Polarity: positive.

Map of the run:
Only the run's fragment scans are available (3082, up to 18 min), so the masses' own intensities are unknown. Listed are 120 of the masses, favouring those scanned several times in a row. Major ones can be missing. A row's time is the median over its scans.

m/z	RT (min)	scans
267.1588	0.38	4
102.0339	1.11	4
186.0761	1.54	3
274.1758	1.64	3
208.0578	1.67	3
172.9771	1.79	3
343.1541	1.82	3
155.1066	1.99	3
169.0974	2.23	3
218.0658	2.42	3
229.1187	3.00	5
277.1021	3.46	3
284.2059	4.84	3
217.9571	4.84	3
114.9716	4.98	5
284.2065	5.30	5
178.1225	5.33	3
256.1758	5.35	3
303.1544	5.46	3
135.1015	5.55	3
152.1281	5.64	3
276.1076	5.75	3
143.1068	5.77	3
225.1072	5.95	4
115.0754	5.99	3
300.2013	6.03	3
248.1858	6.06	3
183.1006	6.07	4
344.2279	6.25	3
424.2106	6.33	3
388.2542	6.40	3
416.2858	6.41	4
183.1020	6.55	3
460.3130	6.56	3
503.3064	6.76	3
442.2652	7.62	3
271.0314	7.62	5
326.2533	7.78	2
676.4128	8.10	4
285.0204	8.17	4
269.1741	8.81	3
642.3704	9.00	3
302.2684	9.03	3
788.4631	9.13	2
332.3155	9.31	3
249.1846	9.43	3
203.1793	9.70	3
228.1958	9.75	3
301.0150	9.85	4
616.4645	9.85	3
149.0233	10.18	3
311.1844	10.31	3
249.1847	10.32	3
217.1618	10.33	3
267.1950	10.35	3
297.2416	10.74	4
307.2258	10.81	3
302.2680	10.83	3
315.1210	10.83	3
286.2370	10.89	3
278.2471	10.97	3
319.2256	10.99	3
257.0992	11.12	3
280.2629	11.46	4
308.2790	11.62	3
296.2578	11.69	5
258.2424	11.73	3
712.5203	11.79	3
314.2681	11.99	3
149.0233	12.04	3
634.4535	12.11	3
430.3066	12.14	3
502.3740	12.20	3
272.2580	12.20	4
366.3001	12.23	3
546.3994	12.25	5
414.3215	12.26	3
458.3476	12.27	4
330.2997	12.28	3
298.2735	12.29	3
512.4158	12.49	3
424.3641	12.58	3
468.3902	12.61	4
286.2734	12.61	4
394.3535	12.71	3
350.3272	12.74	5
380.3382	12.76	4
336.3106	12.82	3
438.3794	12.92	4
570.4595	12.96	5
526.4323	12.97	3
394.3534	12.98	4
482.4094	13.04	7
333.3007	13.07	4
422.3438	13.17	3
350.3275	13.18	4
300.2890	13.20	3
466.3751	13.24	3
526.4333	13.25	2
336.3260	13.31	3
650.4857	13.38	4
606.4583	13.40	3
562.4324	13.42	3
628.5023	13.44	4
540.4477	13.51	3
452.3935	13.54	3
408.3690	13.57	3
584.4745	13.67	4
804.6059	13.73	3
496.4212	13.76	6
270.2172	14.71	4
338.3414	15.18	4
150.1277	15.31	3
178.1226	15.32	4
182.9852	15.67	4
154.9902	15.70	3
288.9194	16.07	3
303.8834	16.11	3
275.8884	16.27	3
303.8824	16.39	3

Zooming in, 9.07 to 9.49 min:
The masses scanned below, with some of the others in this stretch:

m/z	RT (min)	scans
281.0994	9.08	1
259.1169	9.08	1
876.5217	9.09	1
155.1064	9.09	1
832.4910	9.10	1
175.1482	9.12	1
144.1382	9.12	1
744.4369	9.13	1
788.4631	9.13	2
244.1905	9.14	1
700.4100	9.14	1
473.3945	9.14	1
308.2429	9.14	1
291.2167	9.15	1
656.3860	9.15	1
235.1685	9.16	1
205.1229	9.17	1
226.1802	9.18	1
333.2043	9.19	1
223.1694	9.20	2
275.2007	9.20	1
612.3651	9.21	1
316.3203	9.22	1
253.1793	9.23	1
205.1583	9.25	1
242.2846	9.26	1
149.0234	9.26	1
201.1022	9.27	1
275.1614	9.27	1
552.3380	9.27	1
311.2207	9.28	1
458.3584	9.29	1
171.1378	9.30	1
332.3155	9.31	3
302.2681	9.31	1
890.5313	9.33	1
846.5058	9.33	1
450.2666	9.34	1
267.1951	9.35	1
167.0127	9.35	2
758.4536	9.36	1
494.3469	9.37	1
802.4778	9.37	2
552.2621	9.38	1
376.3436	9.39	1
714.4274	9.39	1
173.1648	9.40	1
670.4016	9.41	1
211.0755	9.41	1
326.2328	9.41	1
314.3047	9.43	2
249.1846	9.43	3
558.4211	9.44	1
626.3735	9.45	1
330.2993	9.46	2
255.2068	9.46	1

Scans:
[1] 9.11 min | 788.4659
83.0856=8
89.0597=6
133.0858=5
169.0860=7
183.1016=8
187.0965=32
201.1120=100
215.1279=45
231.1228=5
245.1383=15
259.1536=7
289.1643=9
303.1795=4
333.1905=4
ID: Small ions: 89.0597 C4H9O2+, 83.0856 C6H11+. No formula scored well. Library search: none.

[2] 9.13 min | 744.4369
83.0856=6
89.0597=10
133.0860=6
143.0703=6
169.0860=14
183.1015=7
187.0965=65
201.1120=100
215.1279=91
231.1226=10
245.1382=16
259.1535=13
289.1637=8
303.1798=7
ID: [M+NH4]+ of C34H62O16; a weak lead is O=C(CCCCCCC(=O)OCCOCCOCCOC(=O)CCCCCCC(=O)OCCOCCOCCO)OCCOCCOCCO or something close to it.
Peak assignments: 303.1798 = C15H27O6+; 289.1637 = C14H25O6+; 259.1535 = C13H23O5+; 245.1382 = C12H21O5+; 231.1226 = C11H19O5+; 215.1279 = C11H19O4+; 201.1120 = C10H17O4+; 187.0965 = C9H15O4+; 183.1015 = C10H15O3+; 169.0860 = C9H13O3+; 143.0703 = C7H11O3+; 133.0860 = C6H13O3+; 89.0597 = C4H9O2+; 83.0856 = C6H11+

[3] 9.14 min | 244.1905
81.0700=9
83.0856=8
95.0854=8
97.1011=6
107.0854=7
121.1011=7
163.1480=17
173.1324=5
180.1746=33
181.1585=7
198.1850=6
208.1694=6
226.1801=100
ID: Ion C13H26NO3+, likely [M+H]+ of C13H25NO3; structure open.
Peak assignments: 226.1801 = C13H24NO2+ loss of H2O; 208.1694 = C13H22NO+ loss of 2 H2O; 198.1850 = C12H24NO+ loss of CH2O2; 181.1585 = C12H21O+ loss of CH5NO2; 180.1746 = C12H22N+ loss of CH2O2 + H2O; 173.1324 = C13H17+; 163.1480 = C12H19+; 121.1011 = C9H13+; 107.0854 = C8H11+; 97.1011 = C7H13+ loss of C6H13NO3; 95.0854 = C7H11+ loss of C6H15NO3; 83.0856 = C6H11+ loss of C7H15NO3; 81.0700 = C6H9+ loss of C7H17NO3
Chance of each structure for C13H25NO3 [M+H]+: 13-amino-13-oxotridecanoic acid, NC(=O)CCCCCCCCCCCC(=O)O (in silico) (0.21); none of these (0.79)

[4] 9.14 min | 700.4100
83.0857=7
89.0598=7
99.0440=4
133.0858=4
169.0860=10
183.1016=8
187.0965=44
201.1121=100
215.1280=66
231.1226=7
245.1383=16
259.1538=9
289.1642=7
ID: Ion C32H62NO15+, likely [M+NH4]+ of C32H58O15; structure open.
Peak assignments: 289.1642 = C14H25O6+; 259.1538 = C13H23O5+; 245.1383 = C12H21O5+; 231.1226 = C11H19O5+; 215.1280 = C11H19O4+; 201.1121 = C10H17O4+; 187.0965 = C9H15O4+; 183.1016 = C10H15O3+; 169.0860 = C9H13O3+; 133.0858 = C6H13O3+; 99.0440 = C5H7O2+; 89.0598 = C4H9O2+; 83.0857 = C6H11+

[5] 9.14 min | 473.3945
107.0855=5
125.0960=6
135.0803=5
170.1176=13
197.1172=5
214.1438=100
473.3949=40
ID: Formula candidates: C26H53N2O5+ 0.69. If C26H53N2O5+: fragments: 214.1438 C11H20NO3+, 197.1172 C11H17O3+, 170.1176 C9H16NO2+, 135.0803 C9H11O+, 125.0960 C8H13O+, 107.0855 C8H11+. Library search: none.

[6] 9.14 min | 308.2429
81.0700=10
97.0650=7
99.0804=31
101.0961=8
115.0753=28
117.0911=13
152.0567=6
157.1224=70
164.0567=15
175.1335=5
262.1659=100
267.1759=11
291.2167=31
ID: Ion C15H34NO5+, likely [M+NH4]+ of C15H30O5; structure open.
Peak assignments: 291.2167 = C15H31O5+ loss of NH3; 175.1335 = C9H19O3+ loss of C6H15NO2; 157.1224 = C9H17O2+; 117.0911 = C6H13O2+ loss of C9H21NO3; 115.0753 = C6H11O2+; 101.0961 = C6H13O+; 99.0804 = C6H11O+; 97.0650 = C6H9O+; 81.0700 = C6H9+

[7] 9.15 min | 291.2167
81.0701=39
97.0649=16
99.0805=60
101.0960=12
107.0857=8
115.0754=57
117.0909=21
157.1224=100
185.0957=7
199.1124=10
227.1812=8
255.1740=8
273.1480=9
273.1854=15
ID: Appears at about the same time as scan 6, and together they fit one molecule, C15H30O5, as [M+NH4]+ there and [M+H]+ here. The ion is then C15H31O5+.
Peak assignments: 157.1224 = C9H17O2+ loss of C6H14O3; 117.0909 = C6H13O2+ loss of C9H18O3; 115.0754 = C6H11O2+ loss of C9H20O3; 107.0857 = C8H11+; 101.0960 = C6H13O+ loss of C9H18O4; 99.0805 = C6H11O+ loss of C9H20O4; 97.0649 = C6H9O+; 81.0701 = C6H9+

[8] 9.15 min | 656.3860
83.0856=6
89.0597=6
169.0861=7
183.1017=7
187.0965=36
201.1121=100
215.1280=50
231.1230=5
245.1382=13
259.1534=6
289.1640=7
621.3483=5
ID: Small ions: 89.0597 C4H9O2+, 83.0856 C6H11+. No formula scored well. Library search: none.

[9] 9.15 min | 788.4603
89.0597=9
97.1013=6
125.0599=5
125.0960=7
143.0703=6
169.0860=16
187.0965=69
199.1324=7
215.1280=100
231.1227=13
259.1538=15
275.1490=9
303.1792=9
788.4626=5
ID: Small ions: 125.0599 C7H9O2+, 97.1013 C7H13+, 89.0597 C4H9O2+. No formula scored well. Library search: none.

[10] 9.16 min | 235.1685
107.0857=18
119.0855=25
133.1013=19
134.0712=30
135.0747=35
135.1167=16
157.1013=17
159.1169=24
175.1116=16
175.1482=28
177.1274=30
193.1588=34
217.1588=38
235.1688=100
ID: Losses from the precursor: H2O to 217.1588, C2H2O to 193.1588, C2H4O2 to 175.1482. Small ions: 159.1169 C12H15+, 135.1167 C10H15+, 133.1013 C10H13+, 119.0855 C9H11+, 107.0857 C8H11+. No formula scored well. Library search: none.

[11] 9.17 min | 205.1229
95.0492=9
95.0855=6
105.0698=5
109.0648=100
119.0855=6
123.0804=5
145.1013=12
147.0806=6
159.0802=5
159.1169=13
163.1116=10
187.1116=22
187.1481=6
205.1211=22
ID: Composition C13H17O2+; not identified further.
Peak assignments: 205.1211 = C13H17O2+ (precursor); 187.1116 = C13H15O+ loss of H2O; 163.1116 = C11H15O+ loss of C2H2O; 159.1169 = C12H15+ loss of CH2O2; 159.0802 = C11H11O+ loss of C2H6O; 147.0806 = C10H11O+ loss of C3H6O; 145.1013 = C11H13+ loss of C2H4O2; 123.0804 = C8H11O+ loss of C5H6O; 119.0855 = C9H11+ loss of C4H6O2; 109.0648 = C7H9O+ loss of C6H8O; 105.0698 = C8H9+ loss of C5H8O2; 95.0855 = C7H11+ loss of C6H6O2; 95.0492 = C6H7O+ loss of C7H10O

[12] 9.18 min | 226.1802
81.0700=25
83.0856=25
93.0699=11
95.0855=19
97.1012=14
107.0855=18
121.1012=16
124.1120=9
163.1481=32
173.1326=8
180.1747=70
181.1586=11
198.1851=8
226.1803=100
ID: Elutes with scan 3, and together they fit one molecule, C13H25NO3, as [M+H]+ there and [M+H-H2O]+ here. So this ion is probably C13H24NO2+.
Peak assignments: 226.1803 = C13H24NO2+ (precursor); 181.1586 = C12H21O+ loss of CH3NO; 180.1747 = C12H22N+ loss of CH2O2; 173.1326 = C13H17+ loss of 2 H2O + NH3; 163.1481 = C12H19+ loss of CH5NO2; 124.1120 = C8H14N+ loss of C5H10O2; 121.1012 = C9H13+ loss of C4H11NO2; 107.0855 = C8H11+ loss of C5H13NO2; 97.1012 = C7H13+ loss of C6H11NO2; 95.0855 = C7H11+ loss of C6H13NO2; 93.0699 = C7H9+ loss of C6H15NO2; 83.0856 = C6H11+ loss of C7H13NO2; 81.0700 = C6H9+ loss of C7H15NO2

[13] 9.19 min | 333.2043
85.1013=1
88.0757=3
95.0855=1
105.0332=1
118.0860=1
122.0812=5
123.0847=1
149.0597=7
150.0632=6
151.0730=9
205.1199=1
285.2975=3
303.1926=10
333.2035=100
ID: Tentative composition C18H30NaO4+. Another ion of the same compound would help confirm this.
Peak assignments: 333.2035 = C18H30NaO4+ (precursor); 303.1926 = C17H28NaO3+ loss of CH2O; 205.1199 = C11H18NaO2+ loss of C7H12O2; 151.0730 = C7H12NaO2+ loss of C11H18O2; 149.0597 = C9H9O2+; 105.0332 = C7H5O+; 95.0855 = C7H11+; 85.1013 = C6H13+

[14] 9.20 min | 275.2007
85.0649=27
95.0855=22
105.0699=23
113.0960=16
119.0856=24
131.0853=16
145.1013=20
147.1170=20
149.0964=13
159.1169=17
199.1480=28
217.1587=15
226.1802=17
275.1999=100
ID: Composition C18H27O2+; not identified further.
Peak assignments: 275.1999 = C18H27O2+ (precursor); 217.1587 = C15H21O+ loss of C3H6O; 199.1480 = C15H19+ loss of C3H8O2; 159.1169 = C12H15+ loss of C6H12O2; 149.0964 = C10H13O+ loss of C8H14O; 147.1170 = C11H15+ loss of C7H12O2; 145.1013 = C11H13+ loss of C7H14O2; 131.0853 = C10H11+ loss of C8H16O2; 119.0856 = C9H11+ loss of C9H16O2; 113.0960 = C7H13O+ loss of C11H14O; 105.0699 = C8H9+ loss of C10H18O2; 95.0855 = C7H11+ loss of C11H16O2; 85.0649 = C5H9O+ loss of C13H18O

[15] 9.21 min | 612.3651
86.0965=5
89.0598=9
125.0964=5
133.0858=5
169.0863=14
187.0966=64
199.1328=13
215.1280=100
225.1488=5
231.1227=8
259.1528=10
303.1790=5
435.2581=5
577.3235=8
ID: Small ions: 125.0964 C8H13O+, 89.0598 C4H9O2+. No formula scored well. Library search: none.

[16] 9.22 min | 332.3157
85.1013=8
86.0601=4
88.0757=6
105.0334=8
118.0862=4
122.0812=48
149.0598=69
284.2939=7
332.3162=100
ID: Tentative composition C19H42NO3+.

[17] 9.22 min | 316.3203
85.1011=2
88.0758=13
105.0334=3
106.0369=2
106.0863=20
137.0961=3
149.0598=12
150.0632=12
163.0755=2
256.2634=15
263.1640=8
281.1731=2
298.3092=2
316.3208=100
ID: Composition C19H42NO2+; not identified further.
Peak assignments: 316.3208 = C19H42NO2+ (precursor); 298.3092 = C19H40NO+ loss of H2O; 256.2634 = C16H34NO+ loss of C3H8O; 85.1011 = C6H13+

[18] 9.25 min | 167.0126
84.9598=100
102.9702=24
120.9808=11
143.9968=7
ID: Reads as inorganic or metal-containing ion.

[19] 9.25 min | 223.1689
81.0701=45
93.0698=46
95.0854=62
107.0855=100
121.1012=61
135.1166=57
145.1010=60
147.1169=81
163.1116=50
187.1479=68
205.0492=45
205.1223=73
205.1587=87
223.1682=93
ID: Ion C14H23O2+, likely [M+H]+ of C14H22O2; structure open.
Peak assignments: 223.1682 = C14H23O2+ (precursor); 205.1587 = C14H21O+ loss of H2O; 187.1479 = C14H19+ loss of 2 H2O; 163.1116 = C11H15O+ loss of C3H8O; 147.1169 = C11H15+ loss of C3H8O2; 145.1010 = C11H13+; 135.1166 = C10H15+ loss of C4H8O2; 121.1012 = C9H13+ loss of C5H10O2; 107.0855 = C8H11+ loss of C6H12O2; 95.0854 = C7H11+ loss of C7H12O2; 93.0698 = C7H9+ loss of C7H14O2; 81.0701 = C6H9+ loss of C8H14O2

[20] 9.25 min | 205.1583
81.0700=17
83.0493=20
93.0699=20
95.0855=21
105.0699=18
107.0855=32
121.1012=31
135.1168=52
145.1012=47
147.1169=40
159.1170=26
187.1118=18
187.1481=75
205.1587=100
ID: Comes out with scan 19, and the two masses fit one molecule, C14H22O2, as [M+H]+ there and [M+H-H2O]+ here. So this ion is probably C14H21O+.
Peak assignments: 205.1587 = C14H21O+ (precursor); 187.1481 = C14H19+ loss of H2O; 159.1170 = C12H15+ loss of C2H6O; 147.1169 = C11H15+ loss of C3H6O; 145.1012 = C11H13+ loss of C3H8O; 135.1168 = C10H15+ loss of C4H6O; 121.1012 = C9H13+ loss of C5H8O; 107.0855 = C8H11+ loss of C6H10O; 105.0699 = C8H9+ loss of C6H12O; 95.0855 = C7H11+ loss of C7H10O; 93.0699 = C7H9+ loss of C7H12O; 83.0493 = C5H7O+ loss of C9H14; 81.0700 = C6H9+ loss of C8H12O

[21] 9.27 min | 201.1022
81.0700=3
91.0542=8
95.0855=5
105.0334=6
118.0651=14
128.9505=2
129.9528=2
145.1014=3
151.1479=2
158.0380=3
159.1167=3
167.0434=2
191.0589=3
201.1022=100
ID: Ion C12H13N2O+, likely [M+H]+ of C12H12N2O; structure open.
Peak assignments: 201.1022 = C12H13N2O+ (precursor); 145.1014 = C11H13+ loss of CN2O; 118.0651 = C8H8N+ loss of C4H5NO; 105.0334 = C7H5O+ loss of C5H8N2; 91.0542 = C7H7+ loss of C5H6N2O; 81.0700 = C6H9+ loss of C6H4N2O

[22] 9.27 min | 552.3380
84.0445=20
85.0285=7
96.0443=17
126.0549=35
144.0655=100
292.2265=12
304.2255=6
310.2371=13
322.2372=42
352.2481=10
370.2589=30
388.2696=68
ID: Ion C26H50NO11+, likely [M+H]+ of C26H49NO11; structure open.
Peak assignments: 388.2696 = C20H38NO6+ loss of C6H12O5; 370.2589 = C20H36NO5+ loss of C6H14O6; 310.2371 = C18H32NO3+; 292.2265 = C18H30NO2+; 144.0655 = C6H10NO3+; 126.0549 = C6H8NO2+; 96.0443 = C5H6NO+; 85.0285 = C4H5O2+; 84.0445 = C4H6NO+
Chance of each structure for C26H49NO11 [M+H]+: CCCCCCCCOC1OC(CO)C(O)C(OC2OC(CO)C(O)C(O)C2OCC(C)C)C1NC(C)=O (0.21); CCCCCCCCCCCCCC(=O)NC1OC(CO)C(OC2OC(CO)C(O)C(O)C2O)C(O)C1O (0.07); CCCCCCCCCCCCOC1OC(CO)C(OC2OC(CO)C(O)C(O)C2O)C(O)C1NC(C)=O (0.06); CCCCCCCCCCCCOC1OC(CO)C(O)C(O)C1OC1OC(CO)C(O)C(O)C1NC(C)=O (0.06); none of these (0.60)

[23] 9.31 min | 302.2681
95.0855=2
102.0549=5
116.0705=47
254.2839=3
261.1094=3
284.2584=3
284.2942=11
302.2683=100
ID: [M+H]+ of C17H35NO3; a weak lead is CCCCCCCCCCCCCNC(C(=O)O)C(C)O or something close to it.
Peak assignments: 302.2683 = C17H36NO3+ (precursor); 284.2584 = C17H34NO2+ loss of H2O; 116.0705 = C5H10NO2+ loss of C12H26O; 102.0549 = C4H8NO2+; 95.0855 = C7H11+

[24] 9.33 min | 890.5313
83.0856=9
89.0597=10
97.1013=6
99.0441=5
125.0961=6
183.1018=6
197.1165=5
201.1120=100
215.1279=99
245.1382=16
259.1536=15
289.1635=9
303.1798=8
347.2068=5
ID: Tentative composition C41H80NO19+.
Peak assignments: 347.2068 = C17H31O7+; 303.1798 = C15H27O6+; 289.1635 = C14H25O6+; 259.1536 = C13H23O5+; 245.1382 = C12H21O5+; 215.1279 = C11H19O4+; 201.1120 = C10H17O4+; 197.1165 = C11H17O3+; 183.1018 = C10H15O3+; 125.0961 = C8H13O+; 99.0441 = C5H7O2+; 97.1013 = C7H13+; 89.0597 = C4H9O2+; 83.0856 = C6H11+
Chance of each structure for C41H76O19 [M+NH4]+: O=C(O)CCCCCCCC(=O)OCCOCCOCCOCCOCCOCCOCCOCCOCCOCCOCCOCCOC(=O)CCCCCCC(=O)O (in silico) (0.13); none of these (0.87)

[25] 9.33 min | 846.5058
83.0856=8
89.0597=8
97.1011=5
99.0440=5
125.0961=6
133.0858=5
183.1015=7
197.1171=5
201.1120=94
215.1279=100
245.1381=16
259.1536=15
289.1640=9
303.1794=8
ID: Ion C39H76NO18+, likely [M+NH4]+ of C39H72O18; structure open.
Peak assignments: 303.1794 = C15H27O6+; 289.1640 = C14H25O6+; 259.1536 = C13H23O5+; 245.1381 = C12H21O5+; 215.1279 = C11H19O4+; 201.1120 = C10H17O4+; 197.1171 = C11H17O3+; 183.1015 = C10H15O3+; 133.0858 = C6H13O3+; 125.0961 = C8H13O+; 99.0440 = C5H7O2+; 97.1011 = C7H13+; 89.0597 = C4H9O2+; 83.0856 = C6H11+
Chance of each structure for C39H72O18 [M+NH4]+: O=C(O)CCCCCCCC(=O)OCCOCCOCCOCCOCCOCCOCCOCCOCCOCCOCCOC(=O)CCCCCCC(=O)O (in silico) (0.22); none of these (0.78)

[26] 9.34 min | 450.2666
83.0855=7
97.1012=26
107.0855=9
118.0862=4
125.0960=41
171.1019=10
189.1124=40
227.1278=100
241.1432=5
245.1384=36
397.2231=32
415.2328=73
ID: Tentative composition C21H40NO9+.
Peak assignments: 415.2328 = C21H35O8+ loss of H2O + NH3; 397.2231 = C21H33O7+ loss of 2 H2O + NH3; 245.1384 = C12H21O5+; 241.1432 = C13H21O4+; 227.1278 = C12H19O4+; 189.1124 = C9H17O4+; 171.1019 = C9H15O3+; 125.0960 = C8H13O+; 107.0855 = C8H11+; 97.1012 = C7H13+; 83.0855 = C6H11+

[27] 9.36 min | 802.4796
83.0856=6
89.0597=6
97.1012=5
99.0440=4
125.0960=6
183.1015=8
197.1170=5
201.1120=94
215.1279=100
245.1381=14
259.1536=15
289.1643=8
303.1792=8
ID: Ion C37H72NO17+, likely [M+NH4]+ of C37H68O17; structure open.
Peak assignments: 303.1792 = C15H27O6+; 289.1643 = C14H25O6+; 259.1536 = C13H23O5+; 245.1381 = C12H21O5+; 215.1279 = C11H19O4+; 201.1120 = C10H17O4+; 197.1170 = C11H17O3+; 183.1015 = C10H15O3+; 125.0960 = C8H13O+; 99.0440 = C5H7O2+; 97.1012 = C7H13+; 89.0597 = C4H9O2+; 83.0856 = C6H11+
Chance of each structure for C37H68O17 [M+NH4]+: O=C(O)CCCCCCCC(=O)OCCOCCOCCOCCOCCOCCOCCOCCOCCOCCOC(=O)CCCCCCC(=O)O (in silico) (0.20); none of these (0.80)

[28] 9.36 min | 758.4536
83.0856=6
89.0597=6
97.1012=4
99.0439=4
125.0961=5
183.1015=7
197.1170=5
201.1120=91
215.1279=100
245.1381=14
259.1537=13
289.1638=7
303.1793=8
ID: Ion C35H68NO16+, likely [M+NH4]+ of C35H64O16; structure open. Class: Carboxylic acids and derivatives.
Peak assignments: 303.1793 = C15H27O6+; 289.1638 = C14H25O6+; 259.1537 = C13H23O5+; 245.1381 = C12H21O5+; 215.1279 = C11H19O4+; 201.1120 = C10H17O4+; 197.1170 = C11H17O3+; 183.1015 = C10H15O3+; 125.0961 = C8H13O+; 99.0439 = C5H7O2+; 97.1012 = C7H13+; 89.0597 = C4H9O2+; 83.0856 = C6H11+
Chance of each structure for C35H64O16 [M+NH4]+: O=C(O)CCCCCCCC(=O)OCCOCCOCCOCCOCCOCCOCCOCCOCCOC(=O)CCCCCCC(=O)O (in silico) (0.15); none of these (0.85)

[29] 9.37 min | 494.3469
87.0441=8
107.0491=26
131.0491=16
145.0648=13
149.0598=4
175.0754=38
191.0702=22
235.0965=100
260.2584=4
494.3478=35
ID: Tentative composition C28H48NO6+.
Peak assignments: 494.3478 = C28H48NO6+ (precursor); 260.2584 = C15H34NO2+; 235.0965 = C13H15O4+; 191.0702 = C11H11O3+; 175.0754 = C11H11O2+; 149.0598 = C9H9O2+; 145.0648 = C10H9O+; 131.0491 = C9H7O+; 107.0491 = C7H7O+; 87.0441 = C4H7O2+

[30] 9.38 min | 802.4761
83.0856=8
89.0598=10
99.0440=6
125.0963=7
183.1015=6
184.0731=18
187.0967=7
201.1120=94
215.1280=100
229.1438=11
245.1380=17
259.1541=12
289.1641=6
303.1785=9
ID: Ion C37H72NO17+, likely [M+NH4]+ of C37H68O17; structure open.
Peak assignments: 303.1785 = C15H27O6+; 289.1641 = C14H25O6+; 259.1541 = C13H23O5+; 245.1380 = C12H21O5+; 229.1438 = C12H21O4+; 215.1280 = C11H19O4+; 201.1120 = C10H17O4+; 187.0967 = C9H15O4+; 183.1015 = C10H15O3+; 125.0963 = C8H13O+; 99.0440 = C5H7O2+; 89.0598 = C4H9O2+; 83.0856 = C6H11+
Chance of each structure for C37H68O17 [M+NH4]+: O=C(O)CCCCCCCC(=O)OCCOCCOCCOCCOCCOCCOCCOCCOCCOCCOC(=O)CCCCCCC(=O)O (in silico) (0.20); none of these (0.80)

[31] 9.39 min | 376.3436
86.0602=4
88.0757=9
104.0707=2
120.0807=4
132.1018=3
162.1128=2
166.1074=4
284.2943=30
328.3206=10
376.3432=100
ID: Tentative composition C21H46NO4+.
Peak assignments: 376.3432 = C21H46NO4+ (precursor); 328.3206 = C20H42NO2+ loss of CH4O2; 284.2943 = C18H38NO+ loss of C3H8O3; 166.1074 = C6H16NO4+; 162.1128 = C7H16NO3+; 132.1018 = C6H14NO2+; 120.0807 = C8H10N+; 104.0707 = C4H10NO2+; 88.0757 = C4H10NO+; 86.0602 = C4H8NO+

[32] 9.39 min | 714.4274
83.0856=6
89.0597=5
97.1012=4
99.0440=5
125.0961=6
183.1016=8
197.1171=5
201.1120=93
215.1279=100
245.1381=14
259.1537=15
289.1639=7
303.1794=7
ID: Ion C33H64NO15+, likely [M+NH4]+ of C33H60O15; structure open. Class: Carboxylic acids and derivatives.
Peak assignments: 303.1794 = C15H27O6+; 289.1639 = C14H25O6+; 259.1537 = C13H23O5+; 245.1381 = C12H21O5+; 215.1279 = C11H19O4+; 201.1120 = C10H17O4+; 197.1171 = C11H17O3+; 183.1016 = C10H15O3+; 125.0961 = C8H13O+; 99.0440 = C5H7O2+; 97.1012 = C7H13+; 89.0597 = C4H9O2+; 83.0856 = C6H11+
Chance of each structure for C33H60O15 [M+NH4]+: O=C(O)CCCCCCCC(=O)OCCOCCOCCOCCOCCOCCOCCOCCOC(=O)CCCCCCC(=O)O (in silico) (0.17); none of these (0.83)

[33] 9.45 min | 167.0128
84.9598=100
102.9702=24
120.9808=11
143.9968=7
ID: Reads as inorganic or metal-containing ion.

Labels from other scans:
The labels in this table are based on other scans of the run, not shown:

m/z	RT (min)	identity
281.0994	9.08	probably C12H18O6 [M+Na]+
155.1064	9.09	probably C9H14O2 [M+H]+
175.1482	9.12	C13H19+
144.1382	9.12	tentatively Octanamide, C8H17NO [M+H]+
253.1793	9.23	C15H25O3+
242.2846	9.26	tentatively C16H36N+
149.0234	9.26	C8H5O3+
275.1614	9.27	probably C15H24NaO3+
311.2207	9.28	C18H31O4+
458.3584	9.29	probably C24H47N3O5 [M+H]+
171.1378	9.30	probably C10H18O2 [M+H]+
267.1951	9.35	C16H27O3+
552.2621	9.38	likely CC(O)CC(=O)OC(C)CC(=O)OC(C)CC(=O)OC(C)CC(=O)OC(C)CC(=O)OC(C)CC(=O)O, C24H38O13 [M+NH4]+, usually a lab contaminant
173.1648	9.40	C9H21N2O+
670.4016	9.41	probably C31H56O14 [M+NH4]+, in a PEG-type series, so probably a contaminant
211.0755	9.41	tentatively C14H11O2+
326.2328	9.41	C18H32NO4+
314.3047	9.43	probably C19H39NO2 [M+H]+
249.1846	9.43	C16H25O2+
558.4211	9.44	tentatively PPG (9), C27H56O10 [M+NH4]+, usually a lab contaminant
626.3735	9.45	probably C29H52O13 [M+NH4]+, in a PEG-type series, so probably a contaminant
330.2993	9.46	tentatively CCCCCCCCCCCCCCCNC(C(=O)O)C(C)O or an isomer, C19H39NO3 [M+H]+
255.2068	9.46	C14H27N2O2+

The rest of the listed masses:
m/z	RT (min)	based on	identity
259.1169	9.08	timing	probably [M+H]+ of the molecule that gives 281.0994 (C12H18O6)
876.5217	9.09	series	probably a PEG-type polymer or detergent, in a series 44.026 Da apart in neutral mass
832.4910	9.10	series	probably a PEG-type polymer or detergent, in a series 44.026 Da apart in neutral mass
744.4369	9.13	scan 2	tentatively O=C(CCCCCCC(=O)OCCOCCOCCOC(=O)CCCCCCC(=O)OCCOCCOCCO)OCCOCCOCCO or an isomer, C34H62O16 [M+NH4]+, usually a lab contaminant
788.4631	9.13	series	probably a PEG-type polymer or detergent, in a series 44.026 Da apart in neutral mass
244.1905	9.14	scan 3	probably C13H25NO3 [M+H]+
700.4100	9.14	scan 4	probably C32H58O15 [M+NH4]+, in a PEG-type series, so probably a contaminant
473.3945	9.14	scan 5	unknown
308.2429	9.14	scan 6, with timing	probably [M+NH4]+ of the molecule that gives 291.2167 (C15H30O5)
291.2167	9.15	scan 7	probably C15H30O5 [M+H]+
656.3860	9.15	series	probably a PEG-type polymer or detergent, in a series 44.026 Da apart in neutral mass
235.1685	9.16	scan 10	unknown
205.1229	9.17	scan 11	C13H17O2+
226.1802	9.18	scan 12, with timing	probably [M+H-H2O]+ of the molecule that gives 244.1905 (C13H25NO3)
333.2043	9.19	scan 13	tentatively C18H30NaO4+
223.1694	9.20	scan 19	probably C14H22O2 [M+H]+
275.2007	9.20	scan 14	C18H27O2+
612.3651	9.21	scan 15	unknown
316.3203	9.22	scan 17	C19H42NO2+
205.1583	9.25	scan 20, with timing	probably [M+H-H2O]+ of the molecule that gives 223.1694 (C14H22O2)
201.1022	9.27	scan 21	probably C12H12N2O [M+H]+
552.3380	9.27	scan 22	probably C26H49NO11 [M+H]+
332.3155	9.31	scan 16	tentatively C19H42NO3+
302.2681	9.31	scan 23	tentatively CCCCCCCCCCCCCNC(C(=O)O)C(C)O or an isomer, C17H35NO3 [M+H]+
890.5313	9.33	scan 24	tentatively C41H80NO19+, in a PEG-type series, so probably a contaminant
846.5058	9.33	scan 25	probably C39H72O18 [M+NH4]+, in a PEG-type series, so probably a contaminant
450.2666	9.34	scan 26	tentatively C21H40NO9+
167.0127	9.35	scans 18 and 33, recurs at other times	probably an inorganic or metal-containing ion (perhaps background, or a peak's tail)
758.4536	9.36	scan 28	probably C35H64O16 [M+NH4]+, in a PEG-type series, so probably a contaminant
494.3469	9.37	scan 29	tentatively C28H48NO6+
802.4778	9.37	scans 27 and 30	probably C37H68O17 [M+NH4]+, in a PEG-type series, so probably a contaminant
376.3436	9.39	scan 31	tentatively C21H46NO4+
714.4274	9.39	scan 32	probably C33H60O15 [M+NH4]+, in a PEG-type series, so probably a contaminant

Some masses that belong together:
- At 9.08 min, 2 masses probably come from one molecule, C12H18O6: 281.0994 [M+Na]+ and 259.1169 [M+H]+.
- At 9.14 min, 2 masses probably come from one molecule, C13H25NO3: 244.1905 [M+H]+ and 226.1802 [M+H-H2O]+.
- At 9.15 min, 2 masses probably come from one molecule, C15H30O5: 291.2167 [M+H]+ and 308.2429 [M+NH4]+.
- At 9.20 min, 2 masses probably come from one molecule, C14H22O2: 223.1694 [M+H]+ and 205.1583 [M+H-H2O]+.